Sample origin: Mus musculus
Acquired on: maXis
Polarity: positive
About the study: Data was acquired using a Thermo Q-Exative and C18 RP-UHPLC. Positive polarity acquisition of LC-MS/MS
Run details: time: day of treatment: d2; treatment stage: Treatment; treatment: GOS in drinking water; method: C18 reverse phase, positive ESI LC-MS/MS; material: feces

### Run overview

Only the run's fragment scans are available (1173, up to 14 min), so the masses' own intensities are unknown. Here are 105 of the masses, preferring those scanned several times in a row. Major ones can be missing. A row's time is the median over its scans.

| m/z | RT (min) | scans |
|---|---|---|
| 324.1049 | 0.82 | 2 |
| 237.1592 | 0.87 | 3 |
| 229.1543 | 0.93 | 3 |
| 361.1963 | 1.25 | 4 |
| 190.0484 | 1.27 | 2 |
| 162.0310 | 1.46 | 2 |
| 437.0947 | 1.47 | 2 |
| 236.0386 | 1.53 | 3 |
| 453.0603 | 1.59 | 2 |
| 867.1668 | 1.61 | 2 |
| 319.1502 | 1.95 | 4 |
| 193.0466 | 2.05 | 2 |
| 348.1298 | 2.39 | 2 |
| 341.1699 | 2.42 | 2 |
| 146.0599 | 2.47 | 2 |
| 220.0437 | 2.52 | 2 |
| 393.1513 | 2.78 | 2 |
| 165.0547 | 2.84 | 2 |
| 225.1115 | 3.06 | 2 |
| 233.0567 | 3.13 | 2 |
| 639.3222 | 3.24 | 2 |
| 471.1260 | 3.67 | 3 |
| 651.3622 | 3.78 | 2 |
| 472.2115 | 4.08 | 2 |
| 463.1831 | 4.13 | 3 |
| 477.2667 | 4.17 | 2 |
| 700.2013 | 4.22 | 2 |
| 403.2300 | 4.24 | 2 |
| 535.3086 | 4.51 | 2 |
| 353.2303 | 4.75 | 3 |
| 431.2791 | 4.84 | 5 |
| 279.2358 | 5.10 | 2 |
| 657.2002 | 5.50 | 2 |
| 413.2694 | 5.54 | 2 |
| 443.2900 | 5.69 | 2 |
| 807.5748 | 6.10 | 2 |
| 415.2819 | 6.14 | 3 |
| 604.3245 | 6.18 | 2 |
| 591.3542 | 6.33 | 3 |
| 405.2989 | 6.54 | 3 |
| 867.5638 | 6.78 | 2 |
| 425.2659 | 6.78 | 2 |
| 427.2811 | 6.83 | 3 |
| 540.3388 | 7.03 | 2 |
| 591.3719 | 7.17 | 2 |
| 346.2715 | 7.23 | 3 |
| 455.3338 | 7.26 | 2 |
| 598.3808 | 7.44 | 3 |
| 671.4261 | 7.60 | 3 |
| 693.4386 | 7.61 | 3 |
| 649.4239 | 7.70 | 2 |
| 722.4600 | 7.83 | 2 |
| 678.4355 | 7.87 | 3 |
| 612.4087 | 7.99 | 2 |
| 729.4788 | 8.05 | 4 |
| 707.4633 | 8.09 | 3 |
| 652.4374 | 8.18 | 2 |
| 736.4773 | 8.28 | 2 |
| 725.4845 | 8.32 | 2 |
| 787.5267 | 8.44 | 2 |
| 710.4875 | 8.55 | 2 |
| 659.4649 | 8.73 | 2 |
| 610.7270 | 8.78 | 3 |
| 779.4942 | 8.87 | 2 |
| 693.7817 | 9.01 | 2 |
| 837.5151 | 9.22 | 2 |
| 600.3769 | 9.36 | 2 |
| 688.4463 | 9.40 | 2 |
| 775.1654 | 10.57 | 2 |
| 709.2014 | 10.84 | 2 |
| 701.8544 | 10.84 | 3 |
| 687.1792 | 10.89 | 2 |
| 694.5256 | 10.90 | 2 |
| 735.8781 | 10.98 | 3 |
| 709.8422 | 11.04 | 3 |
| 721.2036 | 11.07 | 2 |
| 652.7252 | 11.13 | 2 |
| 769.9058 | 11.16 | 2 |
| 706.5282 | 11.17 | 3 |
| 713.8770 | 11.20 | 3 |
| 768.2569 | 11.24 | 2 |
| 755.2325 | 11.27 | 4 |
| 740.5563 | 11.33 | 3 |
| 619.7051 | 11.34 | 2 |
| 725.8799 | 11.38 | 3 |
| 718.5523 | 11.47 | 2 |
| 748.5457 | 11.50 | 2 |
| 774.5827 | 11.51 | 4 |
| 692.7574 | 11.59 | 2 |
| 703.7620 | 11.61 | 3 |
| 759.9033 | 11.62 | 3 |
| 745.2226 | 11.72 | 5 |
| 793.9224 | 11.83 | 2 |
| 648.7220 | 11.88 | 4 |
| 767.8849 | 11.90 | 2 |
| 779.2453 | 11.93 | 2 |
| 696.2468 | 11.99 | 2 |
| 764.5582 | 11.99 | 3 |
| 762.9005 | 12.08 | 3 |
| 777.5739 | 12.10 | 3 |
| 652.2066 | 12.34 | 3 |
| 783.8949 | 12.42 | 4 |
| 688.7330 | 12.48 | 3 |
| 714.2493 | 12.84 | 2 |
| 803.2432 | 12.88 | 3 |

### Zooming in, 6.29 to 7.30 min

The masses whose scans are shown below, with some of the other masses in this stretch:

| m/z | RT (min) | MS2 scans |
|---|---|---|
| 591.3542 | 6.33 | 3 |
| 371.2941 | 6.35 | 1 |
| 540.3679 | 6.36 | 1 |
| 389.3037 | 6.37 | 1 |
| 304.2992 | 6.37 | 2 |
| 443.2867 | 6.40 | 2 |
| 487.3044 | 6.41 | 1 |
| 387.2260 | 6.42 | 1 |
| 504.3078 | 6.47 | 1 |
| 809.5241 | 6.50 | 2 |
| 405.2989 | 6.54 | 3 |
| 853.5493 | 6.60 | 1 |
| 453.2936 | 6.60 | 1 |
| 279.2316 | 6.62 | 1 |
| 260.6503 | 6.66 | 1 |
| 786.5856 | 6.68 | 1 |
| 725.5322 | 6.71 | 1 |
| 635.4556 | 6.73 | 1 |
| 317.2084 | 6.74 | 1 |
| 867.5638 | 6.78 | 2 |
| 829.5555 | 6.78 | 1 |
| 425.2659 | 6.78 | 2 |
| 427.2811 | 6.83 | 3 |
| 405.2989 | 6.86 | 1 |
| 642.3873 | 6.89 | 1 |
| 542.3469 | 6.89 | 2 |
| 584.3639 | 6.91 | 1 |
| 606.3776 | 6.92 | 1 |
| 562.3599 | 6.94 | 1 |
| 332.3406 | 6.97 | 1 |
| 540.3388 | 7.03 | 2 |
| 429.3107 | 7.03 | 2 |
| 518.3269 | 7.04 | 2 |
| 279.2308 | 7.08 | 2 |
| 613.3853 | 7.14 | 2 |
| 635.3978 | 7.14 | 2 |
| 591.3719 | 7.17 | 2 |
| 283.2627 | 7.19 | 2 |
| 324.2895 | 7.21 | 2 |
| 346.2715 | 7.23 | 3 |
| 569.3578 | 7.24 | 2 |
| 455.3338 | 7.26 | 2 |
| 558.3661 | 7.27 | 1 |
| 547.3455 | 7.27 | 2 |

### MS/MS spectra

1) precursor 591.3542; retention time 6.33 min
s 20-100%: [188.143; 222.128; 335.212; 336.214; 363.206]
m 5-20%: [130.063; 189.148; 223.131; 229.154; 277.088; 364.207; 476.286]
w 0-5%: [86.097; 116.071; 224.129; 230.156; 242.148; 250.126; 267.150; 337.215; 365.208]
Best ion formula, uncertain: C34H47N4O5+.
Assigned peaks:
m/z 363.206 C23H27N2O2+
m/z 335.212 C22H27N2O+
m/z 229.154 C11H21N2O3+
m/z 222.128 C16H16N+
m/z 188.143 C13H18N+

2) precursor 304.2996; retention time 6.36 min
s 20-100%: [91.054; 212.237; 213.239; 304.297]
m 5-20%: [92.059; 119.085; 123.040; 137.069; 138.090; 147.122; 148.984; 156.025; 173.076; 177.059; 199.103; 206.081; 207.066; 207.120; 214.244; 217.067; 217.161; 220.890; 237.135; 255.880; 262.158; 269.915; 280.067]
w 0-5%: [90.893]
Composition C21H38N+; not identified further. Class: Benzene and substituted derivatives.
Assigned peaks:
m/z 304.297 C21H38N+ precursor
m/z 212.237 C14H30N+ (loss of C7H8)
m/z 119.085 C9H11+
m/z 91.054 C7H7+

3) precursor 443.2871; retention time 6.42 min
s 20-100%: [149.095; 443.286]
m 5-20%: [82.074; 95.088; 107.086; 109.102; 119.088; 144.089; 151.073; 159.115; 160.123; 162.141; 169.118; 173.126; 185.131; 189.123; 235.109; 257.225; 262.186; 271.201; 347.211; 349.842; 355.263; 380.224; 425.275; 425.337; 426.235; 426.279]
Losses from the precursor: H2O to 425.275. Small ions: 107.086 C8H11+.

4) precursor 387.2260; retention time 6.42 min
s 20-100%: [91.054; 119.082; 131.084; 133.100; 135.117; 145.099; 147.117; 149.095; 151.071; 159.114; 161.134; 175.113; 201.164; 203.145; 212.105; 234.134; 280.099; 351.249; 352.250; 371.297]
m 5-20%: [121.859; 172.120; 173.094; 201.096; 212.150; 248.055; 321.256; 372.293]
Losses from the precursor: HCl to 351.249. Small ions: 147.117 C11H15+, 135.117 C10H15+, 133.100 C10H13+, 91.054 C7H7+.

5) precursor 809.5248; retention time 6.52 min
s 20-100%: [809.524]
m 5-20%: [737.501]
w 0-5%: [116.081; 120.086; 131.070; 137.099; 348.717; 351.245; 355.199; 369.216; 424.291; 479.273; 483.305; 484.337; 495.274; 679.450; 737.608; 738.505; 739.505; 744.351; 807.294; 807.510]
Small ions: 131.070 C6H11O3+, 116.081 C4H10N3O+.

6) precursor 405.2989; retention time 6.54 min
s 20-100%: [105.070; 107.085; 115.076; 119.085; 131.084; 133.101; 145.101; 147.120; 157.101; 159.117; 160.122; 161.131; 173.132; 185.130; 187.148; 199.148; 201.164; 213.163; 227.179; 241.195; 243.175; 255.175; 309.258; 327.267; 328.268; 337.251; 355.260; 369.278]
C25H41O4+; most likely C25H40O4 as [M+H]+. No structure assigned.
Possible structures for C25H40O4 [M+H]+ (probability):
COC(=O)CCC(C)C1CCC2C3C(=O)CC4CC(O)CCC4(C)C3CCC12C 0.24
COC(=O)CCC(C)C1CCC2C3CC(=O)C4CC(O)CCC4(C)C3CCC12C 0.08
other 0.68
Assigned peaks:
m/z 369.278 C25H37O2+ (loss of 2 H2O)
m/z 337.251 C24H33O+
m/z 327.267 C23H35O+ (loss of C2H6O3)
m/z 309.258 C23H33+
m/z 243.175 C17H23O+
m/z 241.195 C18H25+
m/z 227.179 C17H23+
m/z 213.163 C16H21+
m/z 201.164 C15H21+
m/z 199.148 C15H19+
m/z 187.148 C14H19+
m/z 173.132 C13H17+
m/z 159.117 C12H15+
m/z 157.101 C12H13+
m/z 145.101 C11H13+
m/z 133.101 C10H13+
m/z 119.085 C9H11+
m/z 115.076 C6H11O2+
m/z 107.085 C8H11+
m/z 105.070 C8H9+

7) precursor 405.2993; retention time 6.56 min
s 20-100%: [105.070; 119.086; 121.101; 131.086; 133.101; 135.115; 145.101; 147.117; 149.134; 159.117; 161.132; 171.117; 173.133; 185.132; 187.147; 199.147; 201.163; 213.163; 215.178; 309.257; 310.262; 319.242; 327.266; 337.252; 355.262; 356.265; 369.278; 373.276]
Formula C25H40O4, ion [M+H]+. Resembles methyl (3alpha)-3-hydroxy-12-oxocholan-24-oate (C1C(O)CCC2(C)C1CCC1C2CC(=O)C2(C)C(C(C)CCC(=O)OC)CCC12) but not peak for peak; possibly an isomer.
Assigned peaks:
m/z 373.276 C24H37O3+ (loss of CH4O)
m/z 369.278 C25H37O2+ (loss of 2 H2O)
m/z 355.262 C24H35O2+
m/z 337.252 C24H33O+
m/z 319.242 C24H31+
m/z 309.257 C23H33+
m/z 215.178 C16H23+
m/z 213.163 C16H21+
m/z 201.163 C15H21+
m/z 187.147 C14H19+
m/z 185.132 C14H17+
m/z 173.133 C13H17+
m/z 171.117 C13H15+
m/z 161.132 C12H17+
m/z 159.117 C12H15+
m/z 147.117 C11H15+
m/z 145.101 C11H13+
m/z 133.101 C10H13+
m/z 131.086 C10H11+
m/z 121.101 C9H13+
m/z 119.086 C9H11+
m/z 105.070 C8H9+

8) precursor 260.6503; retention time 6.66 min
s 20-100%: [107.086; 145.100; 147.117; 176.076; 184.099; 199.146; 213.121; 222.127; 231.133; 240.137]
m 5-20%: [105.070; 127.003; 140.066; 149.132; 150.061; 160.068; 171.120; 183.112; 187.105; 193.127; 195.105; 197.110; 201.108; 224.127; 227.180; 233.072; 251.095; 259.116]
Unassigned.

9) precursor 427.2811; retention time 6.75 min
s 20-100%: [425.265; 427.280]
Best ion formula, uncertain: C25H40NaO4+. May be an in-source fragment.

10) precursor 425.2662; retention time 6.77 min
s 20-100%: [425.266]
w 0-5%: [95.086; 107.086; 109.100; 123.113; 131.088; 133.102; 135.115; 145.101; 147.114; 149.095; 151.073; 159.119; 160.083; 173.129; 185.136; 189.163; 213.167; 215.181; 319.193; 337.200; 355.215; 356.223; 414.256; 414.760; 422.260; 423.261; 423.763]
Best ion formula, uncertain: C25H38NaO4+. A better scan would help confirm this.

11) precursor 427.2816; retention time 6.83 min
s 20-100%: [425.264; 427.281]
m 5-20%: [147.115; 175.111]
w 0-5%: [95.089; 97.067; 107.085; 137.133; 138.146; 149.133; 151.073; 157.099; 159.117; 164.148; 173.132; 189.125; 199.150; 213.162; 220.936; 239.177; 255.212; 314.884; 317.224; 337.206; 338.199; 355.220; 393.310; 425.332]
Best ion formula, uncertain: C25H40NaO4+.

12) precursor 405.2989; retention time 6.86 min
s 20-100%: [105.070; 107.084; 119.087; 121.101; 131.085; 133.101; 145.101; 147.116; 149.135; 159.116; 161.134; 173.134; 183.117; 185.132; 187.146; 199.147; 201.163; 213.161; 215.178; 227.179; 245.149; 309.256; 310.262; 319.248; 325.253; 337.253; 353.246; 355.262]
[M+H]+ of C25H40O4. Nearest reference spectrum methyl (3alpha)-3-hydroxy-12-oxocholan-24-oate, COC(=O)CCC(C)C1CCC2C3CCC4CC(O)CCC4(C)C3CC(=O)C12C; the fit is partial, so an isomer is as likely. Compound class: Steroids and steroid derivatives.
Assigned peaks:
m/z 355.262 C24H35O2+
m/z 337.253 C24H33O+
m/z 309.256 C23H33+
m/z 227.179 C17H23+
m/z 201.163 C15H21+
m/z 199.147 C15H19+
m/z 185.132 C14H17+
m/z 159.116 C12H15+
m/z 147.116 C11H15+
m/z 145.101 C11H13+
m/z 133.101 C10H13+
m/z 131.085 C10H11+
m/z 121.101 C9H13+
m/z 105.070 C8H9+

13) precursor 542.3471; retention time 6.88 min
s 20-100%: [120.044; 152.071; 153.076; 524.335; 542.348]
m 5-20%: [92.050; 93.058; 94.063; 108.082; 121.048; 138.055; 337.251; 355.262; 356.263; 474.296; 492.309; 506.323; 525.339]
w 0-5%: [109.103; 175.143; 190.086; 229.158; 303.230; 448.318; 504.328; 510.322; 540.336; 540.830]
Best ion formula, uncertain: C32H48NO6+.
Possible structures for C32H47NO6 [M+H]+ (probability):
CC(CCC(=O)Nc1ccc2c(c1)OCCO2)C1CCC2C3C(O)CC4CC(O)CCC4(C)C3CC(O)C12C 0.08
CC(=O)Nc1ccc(OC(=O)CCC(C)C2CCC3C4C(O)CC5CC(O)CCC5(C)C4CC(O)C23C)cc1 0.05
other 0.87
Assigned peaks:
m/z 542.348 C32H48NO6+ precursor
m/z 524.335 C32H46NO5+ (loss of H2O)
m/z 506.323 C32H44NO4+ (loss of 2 H2O)
m/z 492.309 C31H42NO4+
m/z 355.262 C24H35O2+
m/z 337.251 C24H33O+
m/z 303.230 C20H31O2+
m/z 190.086 C11H12NO2+
m/z 152.071 C8H10NO2+
m/z 138.055 C7H8NO2+
m/z 120.044 C7H6NO+
m/z 108.082 C7H10N+
m/z 93.058 C6H7N+•
m/z 92.050 C6H6N+

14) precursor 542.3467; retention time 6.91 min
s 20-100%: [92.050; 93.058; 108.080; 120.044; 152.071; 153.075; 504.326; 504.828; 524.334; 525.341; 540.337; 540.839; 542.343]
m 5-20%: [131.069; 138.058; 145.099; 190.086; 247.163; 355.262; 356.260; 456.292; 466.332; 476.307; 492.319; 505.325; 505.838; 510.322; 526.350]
Best ion formula, uncertain: C32H48NO6+. A better scan would help confirm this.

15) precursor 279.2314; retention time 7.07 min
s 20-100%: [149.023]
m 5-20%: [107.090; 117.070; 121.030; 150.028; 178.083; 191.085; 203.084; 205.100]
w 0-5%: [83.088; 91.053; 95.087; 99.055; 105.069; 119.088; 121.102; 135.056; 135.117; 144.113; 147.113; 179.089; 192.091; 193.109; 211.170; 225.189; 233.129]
Best ion formula, uncertain: C18H31O2+. A better scan would help confirm this. Much of the strong signal is not assigned to this ion.

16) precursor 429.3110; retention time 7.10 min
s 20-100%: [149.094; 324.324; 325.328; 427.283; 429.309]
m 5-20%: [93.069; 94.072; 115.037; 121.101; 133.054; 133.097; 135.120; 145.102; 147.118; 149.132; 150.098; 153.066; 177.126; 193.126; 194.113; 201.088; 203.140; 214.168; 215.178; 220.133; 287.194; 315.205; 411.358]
Small ions: 149.132 C11H17+, 145.102 C11H13+, 133.097 C5H13N2O2+, 121.101 C9H13+.

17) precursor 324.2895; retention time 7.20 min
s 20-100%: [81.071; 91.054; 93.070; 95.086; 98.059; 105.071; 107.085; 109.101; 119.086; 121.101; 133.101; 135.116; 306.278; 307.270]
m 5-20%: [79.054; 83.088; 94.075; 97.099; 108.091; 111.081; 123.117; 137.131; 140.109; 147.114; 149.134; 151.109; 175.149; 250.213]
C20H38NO2+; most likely C20H37NO2 as [M+H]+. No structure assigned.
Assigned peaks:
m/z 306.278 C20H36NO+ (loss of H2O)
m/z 175.149 C13H19+
m/z 135.116 C10H15+
m/z 133.101 C10H13+
m/z 123.117 C9H15+
m/z 121.101 C9H13+
m/z 119.086 C9H11+
m/z 111.081 C7H11O+
m/z 109.101 C8H13+
m/z 107.085 C8H11+
m/z 95.086 C7H11+
m/z 93.070 C7H9+
m/z 91.054 C7H7+
m/z 79.054 C6H7+

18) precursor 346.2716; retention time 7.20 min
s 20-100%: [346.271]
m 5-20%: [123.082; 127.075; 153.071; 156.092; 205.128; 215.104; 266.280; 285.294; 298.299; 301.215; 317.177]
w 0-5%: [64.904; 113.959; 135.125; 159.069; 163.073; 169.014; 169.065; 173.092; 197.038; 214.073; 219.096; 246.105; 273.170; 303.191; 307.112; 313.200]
Appears at about the same time as scan 17, and the two masses fit one molecule, C20H37NO2, as [M+H]+ there and [M+Na]+ here. That would make the ion C20H37NNaO2+.

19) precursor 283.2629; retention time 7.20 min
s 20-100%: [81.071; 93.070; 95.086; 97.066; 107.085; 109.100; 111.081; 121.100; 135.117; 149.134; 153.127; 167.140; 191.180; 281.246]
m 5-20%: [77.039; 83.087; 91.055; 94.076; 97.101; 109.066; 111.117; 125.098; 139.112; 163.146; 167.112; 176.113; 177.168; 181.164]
C18H35O2+; most likely C18H34O2 as [M+H]+. No structure assigned.
Assigned peaks:
m/z 153.127 C10H17O+
m/z 139.112 C9H15O+
m/z 135.117 C10H15+
m/z 111.117 C8H15+
m/z 111.081 C7H11O+
m/z 107.085 C8H11+
m/z 97.101 C7H13+
m/z 95.086 C7H11+
m/z 93.070 C7H9+
m/z 91.055 C7H7+
m/z 77.039 C6H5+

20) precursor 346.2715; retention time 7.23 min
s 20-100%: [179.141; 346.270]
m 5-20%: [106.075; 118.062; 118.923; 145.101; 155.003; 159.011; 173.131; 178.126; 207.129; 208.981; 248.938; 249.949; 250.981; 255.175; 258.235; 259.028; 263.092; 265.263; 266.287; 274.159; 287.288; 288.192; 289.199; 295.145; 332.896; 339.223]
Elutes with scan 17, and together they fit one molecule, C20H37NO2, as [M+H]+ there and [M+Na]+ here. That would make the ion C20H37NNaO2+.

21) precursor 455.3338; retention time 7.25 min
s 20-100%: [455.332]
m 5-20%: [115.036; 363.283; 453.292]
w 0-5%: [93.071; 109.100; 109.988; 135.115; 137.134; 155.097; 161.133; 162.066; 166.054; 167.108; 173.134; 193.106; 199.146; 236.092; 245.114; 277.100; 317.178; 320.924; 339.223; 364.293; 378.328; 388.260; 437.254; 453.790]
Best ion formula, uncertain: C24H48NaO6+.

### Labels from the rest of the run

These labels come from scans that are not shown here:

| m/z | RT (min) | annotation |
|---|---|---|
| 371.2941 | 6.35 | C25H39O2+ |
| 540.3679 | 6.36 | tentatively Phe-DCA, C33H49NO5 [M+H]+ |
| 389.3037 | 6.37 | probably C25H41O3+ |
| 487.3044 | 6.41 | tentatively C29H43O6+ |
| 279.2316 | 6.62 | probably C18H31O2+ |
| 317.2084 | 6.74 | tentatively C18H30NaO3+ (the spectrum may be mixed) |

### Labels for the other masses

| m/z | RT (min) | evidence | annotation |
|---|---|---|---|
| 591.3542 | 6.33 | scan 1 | tentatively C34H47N4O5+ |
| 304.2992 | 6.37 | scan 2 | C21H38N+ |
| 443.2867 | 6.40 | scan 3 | not assigned |
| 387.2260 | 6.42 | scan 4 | not assigned |
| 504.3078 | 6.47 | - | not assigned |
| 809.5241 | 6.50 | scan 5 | not assigned |
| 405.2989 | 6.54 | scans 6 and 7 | tentatively methyl (3alpha)-3-hydroxy-12-oxocholan-24-oate or an isomer, C25H40O4 [M+H]+ |
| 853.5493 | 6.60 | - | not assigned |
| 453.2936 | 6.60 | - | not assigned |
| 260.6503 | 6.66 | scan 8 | not assigned |
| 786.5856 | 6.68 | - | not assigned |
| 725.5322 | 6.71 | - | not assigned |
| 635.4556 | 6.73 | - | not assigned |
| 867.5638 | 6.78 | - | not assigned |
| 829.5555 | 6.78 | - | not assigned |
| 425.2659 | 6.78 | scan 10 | tentatively C25H38NaO4+ |
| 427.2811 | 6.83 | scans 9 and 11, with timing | probably [M+Na]+ of the molecule that gives 405.2989 (C25H40O4) |
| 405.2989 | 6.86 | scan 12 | tentatively methyl (3alpha)-3-hydroxy-12-oxocholan-24-oate or an isomer, C25H40O4 [M+H]+ |
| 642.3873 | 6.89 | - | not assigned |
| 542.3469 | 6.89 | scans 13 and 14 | tentatively C32H48NO6+ |
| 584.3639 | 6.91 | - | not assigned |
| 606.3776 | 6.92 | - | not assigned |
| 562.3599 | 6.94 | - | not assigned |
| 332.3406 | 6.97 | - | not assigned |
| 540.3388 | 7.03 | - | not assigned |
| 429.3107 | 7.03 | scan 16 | not assigned |
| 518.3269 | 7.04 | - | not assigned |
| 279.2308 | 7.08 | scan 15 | tentatively C18H31O2+ (the spectrum may be mixed) |
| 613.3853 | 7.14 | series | likely an ethoxylated polymer, one of a series with steps of C2H4O |
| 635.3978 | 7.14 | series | likely an ethoxylated polymer, one of a series with steps of C2H4O |
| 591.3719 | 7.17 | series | likely an ethoxylated polymer, one of a series with steps of C2H4O |
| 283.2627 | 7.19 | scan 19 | probably C18H34O2 [M+H]+ |
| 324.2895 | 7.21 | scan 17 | probably C20H37NO2 [M+H]+ |
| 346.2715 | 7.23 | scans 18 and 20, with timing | probably [M+Na]+ of the molecule that gives 324.2895 (C20H37NO2) |
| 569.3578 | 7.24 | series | likely an ethoxylated polymer, one of a series with steps of C2H4O |
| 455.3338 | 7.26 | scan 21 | tentatively C24H48NaO6+ |
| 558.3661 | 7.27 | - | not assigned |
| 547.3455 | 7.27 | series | likely an ethoxylated polymer, one of a series with steps of C2H4O |

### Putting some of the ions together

- At 6.86 min, 2 masses probably come from one molecule, tentatively methyl (3alpha)-3-hydroxy-12-oxocholan-24-oate or an isomer (C25H40O4): 405.2989 [M+H]+ and 427.2811 [M+Na]+.
- At 7.21 min, 2 masses probably come from one molecule, C20H37NO2: 324.2895 [M+H]+ and 346.2715 [M+Na]+.